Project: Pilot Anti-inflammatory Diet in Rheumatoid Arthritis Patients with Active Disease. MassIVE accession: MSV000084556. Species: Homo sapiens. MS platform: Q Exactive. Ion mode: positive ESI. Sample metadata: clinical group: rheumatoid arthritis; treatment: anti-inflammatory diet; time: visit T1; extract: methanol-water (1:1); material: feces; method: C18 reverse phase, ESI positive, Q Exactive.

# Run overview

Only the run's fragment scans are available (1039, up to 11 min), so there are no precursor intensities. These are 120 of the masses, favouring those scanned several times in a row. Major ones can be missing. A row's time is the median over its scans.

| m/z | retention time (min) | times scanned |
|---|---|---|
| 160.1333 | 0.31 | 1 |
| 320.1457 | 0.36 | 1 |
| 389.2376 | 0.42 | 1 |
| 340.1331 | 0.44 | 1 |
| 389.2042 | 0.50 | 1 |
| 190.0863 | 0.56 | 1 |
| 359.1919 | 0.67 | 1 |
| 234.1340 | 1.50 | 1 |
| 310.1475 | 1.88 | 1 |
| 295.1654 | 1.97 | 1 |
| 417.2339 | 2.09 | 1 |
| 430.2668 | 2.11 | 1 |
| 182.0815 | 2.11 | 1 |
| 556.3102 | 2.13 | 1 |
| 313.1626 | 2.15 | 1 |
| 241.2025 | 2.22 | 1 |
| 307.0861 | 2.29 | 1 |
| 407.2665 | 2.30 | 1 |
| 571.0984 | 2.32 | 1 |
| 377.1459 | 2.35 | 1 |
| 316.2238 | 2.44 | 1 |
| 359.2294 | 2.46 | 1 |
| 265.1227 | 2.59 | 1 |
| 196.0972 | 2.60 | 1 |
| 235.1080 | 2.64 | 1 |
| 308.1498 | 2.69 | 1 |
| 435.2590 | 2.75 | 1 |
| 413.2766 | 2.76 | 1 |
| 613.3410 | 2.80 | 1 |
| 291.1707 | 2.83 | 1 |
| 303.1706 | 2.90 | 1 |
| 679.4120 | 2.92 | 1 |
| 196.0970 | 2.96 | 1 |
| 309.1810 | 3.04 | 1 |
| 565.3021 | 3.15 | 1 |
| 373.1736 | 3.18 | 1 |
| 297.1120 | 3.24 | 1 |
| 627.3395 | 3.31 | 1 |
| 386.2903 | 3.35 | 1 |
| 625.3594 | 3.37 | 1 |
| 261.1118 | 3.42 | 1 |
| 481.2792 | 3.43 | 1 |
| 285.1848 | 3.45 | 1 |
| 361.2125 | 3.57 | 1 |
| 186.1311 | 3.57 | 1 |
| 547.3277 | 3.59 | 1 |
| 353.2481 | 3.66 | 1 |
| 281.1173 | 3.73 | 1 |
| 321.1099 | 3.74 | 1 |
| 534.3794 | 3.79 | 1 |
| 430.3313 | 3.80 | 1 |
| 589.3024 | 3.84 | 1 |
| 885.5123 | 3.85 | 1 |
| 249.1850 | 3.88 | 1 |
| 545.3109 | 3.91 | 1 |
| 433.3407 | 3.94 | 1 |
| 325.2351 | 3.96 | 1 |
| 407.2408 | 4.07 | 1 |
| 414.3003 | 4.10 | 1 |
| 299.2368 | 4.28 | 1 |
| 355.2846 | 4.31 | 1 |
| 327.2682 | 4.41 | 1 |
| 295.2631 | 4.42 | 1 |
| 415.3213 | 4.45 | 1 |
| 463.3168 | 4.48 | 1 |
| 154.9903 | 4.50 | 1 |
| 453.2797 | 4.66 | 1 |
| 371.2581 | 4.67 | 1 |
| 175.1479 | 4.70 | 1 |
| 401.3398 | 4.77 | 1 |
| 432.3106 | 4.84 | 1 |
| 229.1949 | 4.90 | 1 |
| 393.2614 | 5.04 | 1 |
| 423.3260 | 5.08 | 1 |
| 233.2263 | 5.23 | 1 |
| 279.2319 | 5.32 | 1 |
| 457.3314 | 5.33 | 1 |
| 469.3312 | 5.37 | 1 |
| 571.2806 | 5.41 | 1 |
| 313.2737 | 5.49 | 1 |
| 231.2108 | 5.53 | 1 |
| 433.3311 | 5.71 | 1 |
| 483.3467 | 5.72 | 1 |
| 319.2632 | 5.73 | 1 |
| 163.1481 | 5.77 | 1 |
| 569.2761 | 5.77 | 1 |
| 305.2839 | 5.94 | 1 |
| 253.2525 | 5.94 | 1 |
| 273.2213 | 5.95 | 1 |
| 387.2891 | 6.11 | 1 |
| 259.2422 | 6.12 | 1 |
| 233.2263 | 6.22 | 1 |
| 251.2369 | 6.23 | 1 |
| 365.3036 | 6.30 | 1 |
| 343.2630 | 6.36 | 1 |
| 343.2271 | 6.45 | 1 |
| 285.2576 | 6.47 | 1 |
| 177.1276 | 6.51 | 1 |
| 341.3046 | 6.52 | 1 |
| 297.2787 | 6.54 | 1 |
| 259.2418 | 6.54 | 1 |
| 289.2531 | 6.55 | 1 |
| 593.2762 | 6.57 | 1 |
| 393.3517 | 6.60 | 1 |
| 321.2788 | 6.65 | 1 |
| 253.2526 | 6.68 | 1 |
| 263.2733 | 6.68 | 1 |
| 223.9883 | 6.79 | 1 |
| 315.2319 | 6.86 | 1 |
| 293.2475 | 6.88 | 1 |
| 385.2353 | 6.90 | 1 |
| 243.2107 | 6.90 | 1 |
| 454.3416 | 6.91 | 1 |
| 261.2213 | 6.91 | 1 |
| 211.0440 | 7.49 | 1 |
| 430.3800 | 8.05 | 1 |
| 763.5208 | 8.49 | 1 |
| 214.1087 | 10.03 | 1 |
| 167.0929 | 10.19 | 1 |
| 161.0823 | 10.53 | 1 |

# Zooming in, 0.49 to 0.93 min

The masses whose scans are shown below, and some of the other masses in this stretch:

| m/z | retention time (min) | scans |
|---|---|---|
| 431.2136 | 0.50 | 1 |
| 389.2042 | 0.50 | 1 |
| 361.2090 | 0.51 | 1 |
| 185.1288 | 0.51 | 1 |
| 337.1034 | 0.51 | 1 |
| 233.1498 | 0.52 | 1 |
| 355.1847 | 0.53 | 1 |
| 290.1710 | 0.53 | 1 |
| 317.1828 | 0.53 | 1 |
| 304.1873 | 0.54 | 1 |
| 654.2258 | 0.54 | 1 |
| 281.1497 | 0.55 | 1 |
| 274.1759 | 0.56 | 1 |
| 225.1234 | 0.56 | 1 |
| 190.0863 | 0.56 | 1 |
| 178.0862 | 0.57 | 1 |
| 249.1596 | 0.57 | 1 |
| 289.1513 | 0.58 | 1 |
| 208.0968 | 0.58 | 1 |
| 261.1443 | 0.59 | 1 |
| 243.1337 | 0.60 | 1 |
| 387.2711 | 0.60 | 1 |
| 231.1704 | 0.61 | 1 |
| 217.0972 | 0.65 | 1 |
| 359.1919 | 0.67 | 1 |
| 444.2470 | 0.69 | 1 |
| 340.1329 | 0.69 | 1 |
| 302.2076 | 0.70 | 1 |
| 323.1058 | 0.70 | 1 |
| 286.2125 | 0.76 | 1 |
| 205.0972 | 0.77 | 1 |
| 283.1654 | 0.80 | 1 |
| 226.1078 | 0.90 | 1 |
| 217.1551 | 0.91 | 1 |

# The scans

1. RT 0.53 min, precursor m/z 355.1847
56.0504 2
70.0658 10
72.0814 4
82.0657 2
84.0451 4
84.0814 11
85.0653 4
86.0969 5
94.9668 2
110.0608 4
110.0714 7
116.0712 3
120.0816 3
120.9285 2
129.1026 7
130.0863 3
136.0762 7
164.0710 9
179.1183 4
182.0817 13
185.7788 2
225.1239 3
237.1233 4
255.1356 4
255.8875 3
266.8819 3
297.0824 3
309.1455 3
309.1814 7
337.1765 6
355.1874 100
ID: Fragments with one fitting formula: 136.0762 C8H10NO+, 129.1026 C6H13N2O+, 120.0816 C8H10N+, 116.0712 C5H10NO2+, 110.0714 C5H8N3+, 110.0608 C6H8NO+, 86.0969 C5H12N+, 85.0653 C5H9O+, 84.0814 C5H10N+, 84.0451 C4H6NO+, 82.0657 C5H8N+, 72.0814 C4H10N+, 70.0658 C4H8N+.

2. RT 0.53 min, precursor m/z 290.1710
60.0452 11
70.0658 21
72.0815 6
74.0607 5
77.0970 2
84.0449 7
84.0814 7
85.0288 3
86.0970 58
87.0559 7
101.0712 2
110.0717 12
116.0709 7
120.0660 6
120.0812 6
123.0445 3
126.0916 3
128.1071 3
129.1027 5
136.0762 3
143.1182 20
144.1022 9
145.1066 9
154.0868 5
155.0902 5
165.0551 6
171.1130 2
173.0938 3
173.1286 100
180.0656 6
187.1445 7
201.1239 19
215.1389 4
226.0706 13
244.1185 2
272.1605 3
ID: C12H24N3O5+; most likely C12H23N3O5 as [M+H]+. No structure assigned.
Ranked candidates for C12H23N3O5 [M+H]+: Gly-Thr-Ile, CCC(C)C(NC(=O)C(NC(=O)CN)C(C)O)C(=O)O, p=8% | Ser-Ala-Ile, CCC(C)C(NC(=O)C(C)NC(=O)C(N)CO)C(=O)O, p=4% | Gly-Ile-Thr, CCC(C)C(NC(=O)CN)C(=O)NC(C(=O)O)C(C)O, p=4% | not listed, p=84%
Peaks: 201.1239 C9H17N2O3+ loss of C3H7NO2 | 187.1445 C9H19N2O2+ | 180.0656 C9H10NO3+ | 173.1286 C8H17N2O2+ | 165.0551 C9H9O3+ | 154.0868 C8H12NO2+ | 144.1022 C7H14NO2+ | 143.1182 C7H15N2O+ | 129.1027 C6H13N2O+ | 120.0812 C8H10N+ | 120.0660 C4H10NO3+ | 116.0709 C5H10NO2+ | 110.0717 C5H8N3+ | 87.0559 C3H7N2O+ | 86.0970 C5H12N+ | 84.0814 C5H10N+ | 84.0449 C4H6NO+ | 74.0607 C3H8NO+ | 72.0815 C4H10N+ | 70.0658 C4H8N+ | 60.0452 C2H6NO+

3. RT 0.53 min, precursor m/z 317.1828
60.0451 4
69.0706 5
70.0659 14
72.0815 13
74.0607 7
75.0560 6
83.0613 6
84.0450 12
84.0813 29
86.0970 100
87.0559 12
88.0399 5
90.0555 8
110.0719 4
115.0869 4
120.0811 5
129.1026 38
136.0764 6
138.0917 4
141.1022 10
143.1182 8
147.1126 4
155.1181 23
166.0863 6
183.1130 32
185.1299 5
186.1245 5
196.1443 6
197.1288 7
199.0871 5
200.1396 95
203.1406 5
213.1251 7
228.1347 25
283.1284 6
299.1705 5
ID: C13H25N4O5+; most likely C13H24N4O5 as [M+H]+. No structure assigned.
Ranked candidates for C13H24N4O5 [M+H]+: Asn-Ile-Ala, CCC(C)C(NC(=O)C(N)CC(N)=O)C(=O)NC(C)C(=O)O, p=41% | Asn-Leu-Ala, CC(C)CC(NC(=O)C(N)CC(N)=O)C(=O)NC(C)C(=O)O, p=7% | not listed, p=52%
Peaks: 228.1347 C10H18N3O3+ loss of C3H7NO2 | 203.1406 C9H19N2O3+ | 200.1396 C9H18N3O2+ | 199.0871 C12H11N2O+ | 197.1288 C10H17N2O2+ | 196.1443 C10H18N3O+ | 186.1245 C8H16N3O2+ | 185.1299 C9H17N2O2+ | 183.1130 C9H15N2O2+ | 166.0863 C9H12NO2+ | 155.1181 C8H15N2O+ | 147.1126 C6H15N2O2+ | 143.1182 C7H15N2O+ | 141.1022 C7H13N2O+ | 138.0917 C8H12NO+ | 136.0764 C8H10NO+ | 129.1026 C6H13N2O+ | 120.0811 C8H10N+ | 110.0719 C5H8N3+ | 90.0555 C3H8NO2+ | 88.0399 C3H6NO2+ | 87.0559 C3H7N2O+ | 86.0970 C5H12N+ | 84.0813 C5H10N+ | 84.0450 C4H6NO+ | 83.0613 C4H7N2+ | 75.0560 C2H7N2O+ | 74.0607 C3H8NO+ | 72.0815 C4H10N+ | 70.0659 C4H8N+ | 69.0706 C5H9+

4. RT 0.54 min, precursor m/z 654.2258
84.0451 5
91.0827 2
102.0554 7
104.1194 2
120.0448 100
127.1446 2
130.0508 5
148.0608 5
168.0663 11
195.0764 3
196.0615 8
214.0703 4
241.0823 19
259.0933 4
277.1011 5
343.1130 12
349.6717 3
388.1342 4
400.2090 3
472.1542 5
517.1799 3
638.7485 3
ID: C27H36N5O14+; most likely C27H35N5O14 as [M+H]+. No structure assigned. Class: Carboxylic acids and derivatives.
Ranked candidates for C27H35N5O14 [M+H]+: Nc1ccc(C(=O)NC(CCC(=O)NC(CCC(=O)NC(CCC(=O)NC(CCC(=O)O)C(=O)O)C(=O)O)C(=O)O)C(=O)O)cc1 (in silico), p=22% | not listed, p=78%
Peaks: 472.1542 C14H26N5O13+ | 277.1011 C22H13+ | 259.0933 C10H15N2O6+ | 241.0823 C10H13N2O5+ | 168.0663 C8H10NO3+ | 148.0608 C5H10NO4+ | 130.0508 C5H8NO3+ | 120.0448 C7H6NO+ | 102.0554 C4H8NO2+ | 84.0451 C4H6NO+

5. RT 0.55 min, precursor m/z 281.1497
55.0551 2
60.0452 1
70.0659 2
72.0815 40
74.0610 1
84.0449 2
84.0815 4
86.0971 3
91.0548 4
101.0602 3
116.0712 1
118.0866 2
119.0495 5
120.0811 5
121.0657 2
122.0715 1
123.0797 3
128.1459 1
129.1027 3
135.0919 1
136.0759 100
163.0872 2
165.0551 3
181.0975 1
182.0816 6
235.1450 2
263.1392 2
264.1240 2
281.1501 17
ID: Tentatively Val-Tyr, CC(C)C(N)C(=O)NC(Cc1ccc(O)cc1)C(=O)O or a related isomer (C14H20N2O4, [M+H]+). Class: Carboxylic acids and derivatives.
Ranked candidates for C14H20N2O4 [M+H]+: Val-Tyr, CC(C)C(N)C(=O)NC(Cc1ccc(O)cc1)C(=O)O, p=22% | Tyrosyl-Valine, CC(C)C(NC(=O)C(N)Cc1ccc(O)cc1)C(=O)O, p=5% | not listed, p=73%
Peaks: 281.1501 C14H21N2O4+ precursor | 182.0816 C9H12NO3+ loss of C5H9NO | 136.0759 C8H10NO+ | 120.0811 C8H10N+ | 119.0495 C8H7O+ | 72.0815 C4H10N+

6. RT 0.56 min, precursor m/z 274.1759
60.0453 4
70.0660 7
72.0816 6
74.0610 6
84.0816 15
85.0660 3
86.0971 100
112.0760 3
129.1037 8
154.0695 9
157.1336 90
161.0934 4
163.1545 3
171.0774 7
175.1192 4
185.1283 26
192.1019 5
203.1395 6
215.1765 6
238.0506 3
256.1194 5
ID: C12H24N3O4+; most likely C12H23N3O4 as [M+H]+. No structure assigned. Class: Polypeptides.
Ranked candidates for C12H23N3O4 [M+H]+: Ile-Ala-Ala, CCC(C)C(N)C(=O)NC(C)C(=O)NC(C)C(=O)O, p=15% | Leu-Ala-Ala, CC(C)CC(N)C(=O)NC(C)C(=O)NC(C)C(=O)O, p=11% | not listed, p=74%
Peaks: 215.1765 C11H23N2O2+ loss of CHNO2 | 203.1395 C9H19N2O3+ loss of C3H5NO | 192.1019 C11H14NO2+ | 185.1283 C9H17N2O2+ loss of C3H7NO2 | 171.0774 C7H11N2O3+ | 157.1336 C8H17N2O+ | 86.0971 C5H12N+ | 84.0816 C5H10N+ | 74.0610 C3H8NO+ | 72.0816 C4H10N+ | 70.0660 C4H8N+

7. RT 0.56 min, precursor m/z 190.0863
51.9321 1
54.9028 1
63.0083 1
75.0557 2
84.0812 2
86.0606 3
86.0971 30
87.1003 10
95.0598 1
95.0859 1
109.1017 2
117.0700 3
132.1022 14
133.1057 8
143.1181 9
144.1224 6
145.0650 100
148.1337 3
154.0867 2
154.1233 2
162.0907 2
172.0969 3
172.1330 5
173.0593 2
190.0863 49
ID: The ion is C11H12NO2+.
Peaks: 190.0863 C11H12NO2+ precursor | 145.0650 C10H9O+ loss of CH3NO

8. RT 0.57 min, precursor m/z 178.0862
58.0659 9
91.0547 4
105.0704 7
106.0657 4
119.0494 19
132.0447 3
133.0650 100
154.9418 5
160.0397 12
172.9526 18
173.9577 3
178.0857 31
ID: The ion is C10H12NO2+.
Peaks: 178.0857 C10H12NO2+ precursor | 133.0650 C9H9O+ loss of CH3NO | 119.0494 C8H7O+ loss of C2H5NO | 105.0704 C8H9+ loss of C2H3NO2 | 58.0659 C3H8N+

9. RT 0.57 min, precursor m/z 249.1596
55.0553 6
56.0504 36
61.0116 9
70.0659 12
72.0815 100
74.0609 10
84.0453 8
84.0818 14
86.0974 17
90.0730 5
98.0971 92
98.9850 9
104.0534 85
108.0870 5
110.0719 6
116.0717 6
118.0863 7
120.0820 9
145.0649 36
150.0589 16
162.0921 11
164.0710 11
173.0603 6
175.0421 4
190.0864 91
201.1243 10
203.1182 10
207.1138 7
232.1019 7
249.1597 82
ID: Best ion formula, uncertain: C14H21N2O2+. This ion alone may not settle the call.
Peaks: 249.1597 C14H21N2O2+ precursor | 207.1138 C11H15N2O2+ loss of C3H6 | 203.1182 C12H15N2O+ loss of C2H6O | 190.0864 C11H12NO2+ loss of C3H9N | 164.0710 C9H10NO2+ loss of C5H11N | 162.0921 C10H12NO+ loss of C4H9NO | 145.0649 C10H9O+ | 120.0820 C8H10N+ | 118.0863 C5H12NO2+ | 116.0717 C5H10NO2+ | 98.0971 C6H12N+ | 86.0974 C5H12N+ | 84.0818 C5H10N+ | 84.0453 C4H6NO+ | 74.0609 C3H8NO+ | 72.0815 C4H10N+ | 70.0659 C4H8N+ | 56.0504 C3H6N+ | 55.0553 C4H7+

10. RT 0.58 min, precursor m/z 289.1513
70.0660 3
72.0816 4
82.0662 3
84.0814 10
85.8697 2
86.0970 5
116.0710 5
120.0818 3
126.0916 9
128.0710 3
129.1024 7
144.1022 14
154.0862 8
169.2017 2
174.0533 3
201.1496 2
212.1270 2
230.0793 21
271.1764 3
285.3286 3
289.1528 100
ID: Mass differences fit C3H9N to 230.0793. Fragments with one fitting formula: 144.1022 C7H14NO2+, 129.1024 C6H13N2O+, 128.0710 C6H10NO2+, 126.0916 C7H12NO+, 120.0818 C8H10N+, 116.0710 C5H10NO2+, 86.0970 C5H12N+, 84.0814 C5H10N+, 72.0816 C4H10N+, 70.0660 C4H8N+.

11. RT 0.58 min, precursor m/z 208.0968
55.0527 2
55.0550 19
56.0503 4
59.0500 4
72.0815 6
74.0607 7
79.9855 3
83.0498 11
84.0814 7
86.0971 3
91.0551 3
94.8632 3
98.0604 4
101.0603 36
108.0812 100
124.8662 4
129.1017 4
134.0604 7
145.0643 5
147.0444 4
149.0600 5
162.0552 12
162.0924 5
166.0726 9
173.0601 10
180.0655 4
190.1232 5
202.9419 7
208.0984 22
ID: The ion is C11H14NO3+.
Peaks: 208.0984 C11H14NO3+ precursor | 173.0601 C11H9O2+ loss of H2O + NH3 | 162.0924 C10H12NO+ loss of CH2O2 | 162.0552 C9H8NO2+ loss of C2H6O | 149.0600 C9H9O2+ loss of C2H5NO | 147.0444 C9H7O2+ loss of C2H7NO | 145.0643 C10H9O+ loss of CH5NO2 | 134.0604 C8H8NO+ loss of C3H6O2 | 108.0812 C7H10N+ | 101.0603 C5H9O2+ | 84.0814 C5H10N+ | 83.0498 C5H7O+ | 74.0607 C3H8NO+ | 72.0815 C4H10N+ | 56.0503 C3H6N+ | 55.0550 C4H7+

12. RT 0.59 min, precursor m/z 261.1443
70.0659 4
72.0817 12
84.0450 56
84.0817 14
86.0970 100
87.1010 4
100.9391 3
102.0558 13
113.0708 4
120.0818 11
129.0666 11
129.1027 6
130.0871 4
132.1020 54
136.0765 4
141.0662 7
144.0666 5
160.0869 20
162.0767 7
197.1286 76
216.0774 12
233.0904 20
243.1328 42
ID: C11H21N2O5+; most likely C11H20N2O5 as [M+H]+. No structure assigned. Class: Carboxylic acids and derivatives.
Ranked candidates for C11H20N2O5 [M+H]+: glutamylisoleucine, CCC(C)C(NC(=O)C(N)CCC(=O)O)C(=O)O, p=43% | Glu-Leu, CC(C)CC(NC(=O)C(N)CCC(=O)O)C(=O)O, p=3% | gamma-Glu-Ile, CCC(C)C(NC(=O)CCC(N)C(=O)O)C(=O)O, p=3% | not listed, p=51%
Peaks: 197.1286 C10H17N2O2+ loss of CH2O2 + H2O | 162.0767 C6H12NO4+ loss of C5H9NO | 144.0666 C6H10NO3+ | 141.0662 C6H9N2O2+ | 136.0765 C8H10NO+ | 132.1020 C6H14NO2+ | 129.1027 C6H13N2O+ | 129.0666 C5H9N2O2+ | 120.0818 C8H10N+ | 102.0558 C4H8NO2+ | 86.0970 C5H12N+ | 84.0817 C5H10N+ | 84.0450 C4H6NO+ | 72.0817 C4H10N+

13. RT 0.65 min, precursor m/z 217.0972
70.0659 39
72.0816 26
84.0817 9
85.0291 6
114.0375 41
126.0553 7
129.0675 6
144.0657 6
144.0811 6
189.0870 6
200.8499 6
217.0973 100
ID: Best ion formula, uncertain: C12H13N2O2+. Possibly formed in the source.

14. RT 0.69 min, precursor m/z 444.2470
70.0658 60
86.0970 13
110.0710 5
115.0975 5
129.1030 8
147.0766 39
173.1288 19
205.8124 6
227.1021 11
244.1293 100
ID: C19H34N5O7+; most likely C19H33N5O7 as [M+H]+. No structure assigned.
Peaks: 244.1293 C10H18N3O4+ | 227.1021 C8H13N5O3+• | 173.1288 C8H17N2O2+ | 147.0766 C5H11N2O3+ | 129.1030 C6H13N2O+ | 115.0975 C4H11N4+ | 110.0710 C5H8N3+ | 86.0970 C5H12N+ | 70.0658 C4H8N+

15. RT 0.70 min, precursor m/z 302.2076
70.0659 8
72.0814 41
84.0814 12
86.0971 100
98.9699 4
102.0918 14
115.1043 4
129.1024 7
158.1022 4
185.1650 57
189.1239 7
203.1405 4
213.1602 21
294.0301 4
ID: Tentatively Ile-Val-Ala, CCC(C)C(N)C(=O)NC(C(=O)NC(C)C(=O)O)C(C)C or a related isomer (C14H27N3O4, [M+H]+). Class: Polypeptides.
Ranked candidates for C14H27N3O4 [M+H]+: Ile-Val-Ala, CCC(C)C(N)C(=O)NC(C(=O)NC(C)C(=O)O)C(C)C, p=24% | Val-Ile-Ala, CCC(C)C(NC(=O)C(N)C(C)C)C(=O)NC(C)C(=O)O, p=4% | Leu-Val-Ala, CC(C)CC(N)C(=O)NC(C(=O)NC(C)C(=O)O)C(C)C, p=3% | not listed, p=69%
Peaks: 213.1602 C11H21N2O2+ loss of C3H7NO2 | 203.1405 C9H19N2O3+ loss of C5H9NO | 189.1239 C8H17N2O3+ | 185.1650 C10H21N2O+ | 129.1024 C6H13N2O+ | 102.0918 C5H12NO+ | 86.0971 C5H12N+ | 84.0814 C5H10N+ | 72.0814 C4H10N+ | 70.0659 C4H8N+

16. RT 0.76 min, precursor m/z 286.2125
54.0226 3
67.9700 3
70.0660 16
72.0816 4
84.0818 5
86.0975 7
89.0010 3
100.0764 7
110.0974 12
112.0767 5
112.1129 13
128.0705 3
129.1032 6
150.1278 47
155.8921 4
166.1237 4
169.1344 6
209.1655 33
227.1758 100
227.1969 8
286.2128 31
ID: Best ion formula, uncertain: C14H28N3O3+.
Peaks: 286.2128 C14H28N3O3+ precursor | 227.1758 C12H23N2O2+ loss of C2H5NO | 209.1655 C12H21N2O+ loss of C2H7NO2 | 169.1344 C9H17N2O+ | 150.1278 C10H16N+ | 129.1032 C6H13N2O+ | 112.1129 C7H14N+ | 112.0767 C6H10NO+ | 110.0974 C7H12N+ | 100.0764 C5H10NO+ | 86.0975 C5H12N+ | 84.0818 C5H10N+ | 72.0816 C4H10N+ | 70.0660 C4H8N+

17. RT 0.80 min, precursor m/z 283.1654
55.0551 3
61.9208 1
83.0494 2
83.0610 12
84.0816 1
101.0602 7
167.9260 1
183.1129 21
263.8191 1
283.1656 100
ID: Best ion formula, uncertain: C14H23N2O4+.
Ranked candidates for C14H23N2O4 [M]+: Cc1n(CCCCC(=O)O)cc[n+]1CCCCC(=O)O (in silico), p=16% | not listed, p=84%
Peaks: 283.1656 C14H23N2O4+ precursor | 183.1129 C9H15N2O2+ | 101.0602 C5H9O2+ | 84.0816 C5H10N+ | 83.0610 C4H7N2+ | 83.0494 C5H7O+ | 55.0551 C4H7+

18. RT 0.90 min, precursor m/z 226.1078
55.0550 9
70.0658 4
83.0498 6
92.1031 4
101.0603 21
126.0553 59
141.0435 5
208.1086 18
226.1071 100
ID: Best ion formula, uncertain: C11H16NO4+.
Ranked candidates for C11H15NO4 [M+H]+: 5-(3-hydroxy-2-methyl-4-oxo-1-pyridinyl)pentanoic acid, Cc1c(O)c(=O)ccn1CCCCC(=O)O, p=28% | not listed, p=72%
Peaks: 226.1071 C11H16NO4+ precursor | 126.0553 C6H8NO2+ | 101.0603 C5H9O2+ | 83.0498 C5H7O+ | 70.0658 C4H8N+ | 55.0550 C4H7+

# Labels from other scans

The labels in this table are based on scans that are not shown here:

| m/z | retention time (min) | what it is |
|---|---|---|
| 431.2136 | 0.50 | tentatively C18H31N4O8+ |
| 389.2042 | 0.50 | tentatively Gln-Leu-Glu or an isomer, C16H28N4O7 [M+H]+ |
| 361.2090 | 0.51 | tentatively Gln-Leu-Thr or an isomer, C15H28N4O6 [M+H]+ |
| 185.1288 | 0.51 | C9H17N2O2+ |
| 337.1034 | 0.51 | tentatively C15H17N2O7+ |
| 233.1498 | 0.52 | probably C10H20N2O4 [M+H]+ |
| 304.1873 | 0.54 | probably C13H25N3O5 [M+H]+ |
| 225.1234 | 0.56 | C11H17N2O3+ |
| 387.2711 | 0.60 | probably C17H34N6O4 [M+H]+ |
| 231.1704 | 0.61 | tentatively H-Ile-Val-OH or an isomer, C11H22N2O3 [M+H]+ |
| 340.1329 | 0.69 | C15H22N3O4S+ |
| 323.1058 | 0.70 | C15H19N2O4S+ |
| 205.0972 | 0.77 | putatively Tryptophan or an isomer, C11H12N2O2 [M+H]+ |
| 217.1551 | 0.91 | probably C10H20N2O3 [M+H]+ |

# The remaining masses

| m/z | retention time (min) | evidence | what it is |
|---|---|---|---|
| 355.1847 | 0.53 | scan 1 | unassigned |
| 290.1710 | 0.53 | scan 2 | probably C12H23N3O5 [M+H]+ |
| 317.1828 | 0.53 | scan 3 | probably C13H24N4O5 [M+H]+ |
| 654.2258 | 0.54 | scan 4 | probably C27H35N5O14 [M+H]+ |
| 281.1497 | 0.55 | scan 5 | tentatively Val-Tyr or an isomer, C14H20N2O4 [M+H]+ |
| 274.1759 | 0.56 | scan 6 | probably C12H23N3O4 [M+H]+ |
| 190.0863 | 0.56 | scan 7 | C11H12NO2+ |
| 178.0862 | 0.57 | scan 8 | C10H12NO2+ |
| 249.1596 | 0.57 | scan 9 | tentatively C14H21N2O2+ |
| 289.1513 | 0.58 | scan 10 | unassigned |
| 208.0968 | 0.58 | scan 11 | C11H14NO3+ |
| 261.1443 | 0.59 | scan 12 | probably C11H20N2O5 [M+H]+ |
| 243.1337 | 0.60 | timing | probably [M+H-H2O]+ of the molecule that gives 261.1443 (C11H20N2O5) |
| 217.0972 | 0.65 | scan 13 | tentatively C12H13N2O2+ |
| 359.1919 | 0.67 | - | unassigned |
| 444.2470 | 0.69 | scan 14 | probably C19H33N5O7 [M+H]+ |
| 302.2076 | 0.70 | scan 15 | tentatively Ile-Val-Ala or an isomer, C14H27N3O4 [M+H]+ |
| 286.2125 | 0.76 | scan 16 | tentatively C14H28N3O3+ |
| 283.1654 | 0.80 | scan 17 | tentatively C14H23N2O4+ |
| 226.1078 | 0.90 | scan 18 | tentatively C11H16NO4+ |

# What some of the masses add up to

- At 0.59 min, 2 masses probably come from one molecule, C11H20N2O5: 261.1443 [M+H]+ and 243.1337 [M+H-H2O]+.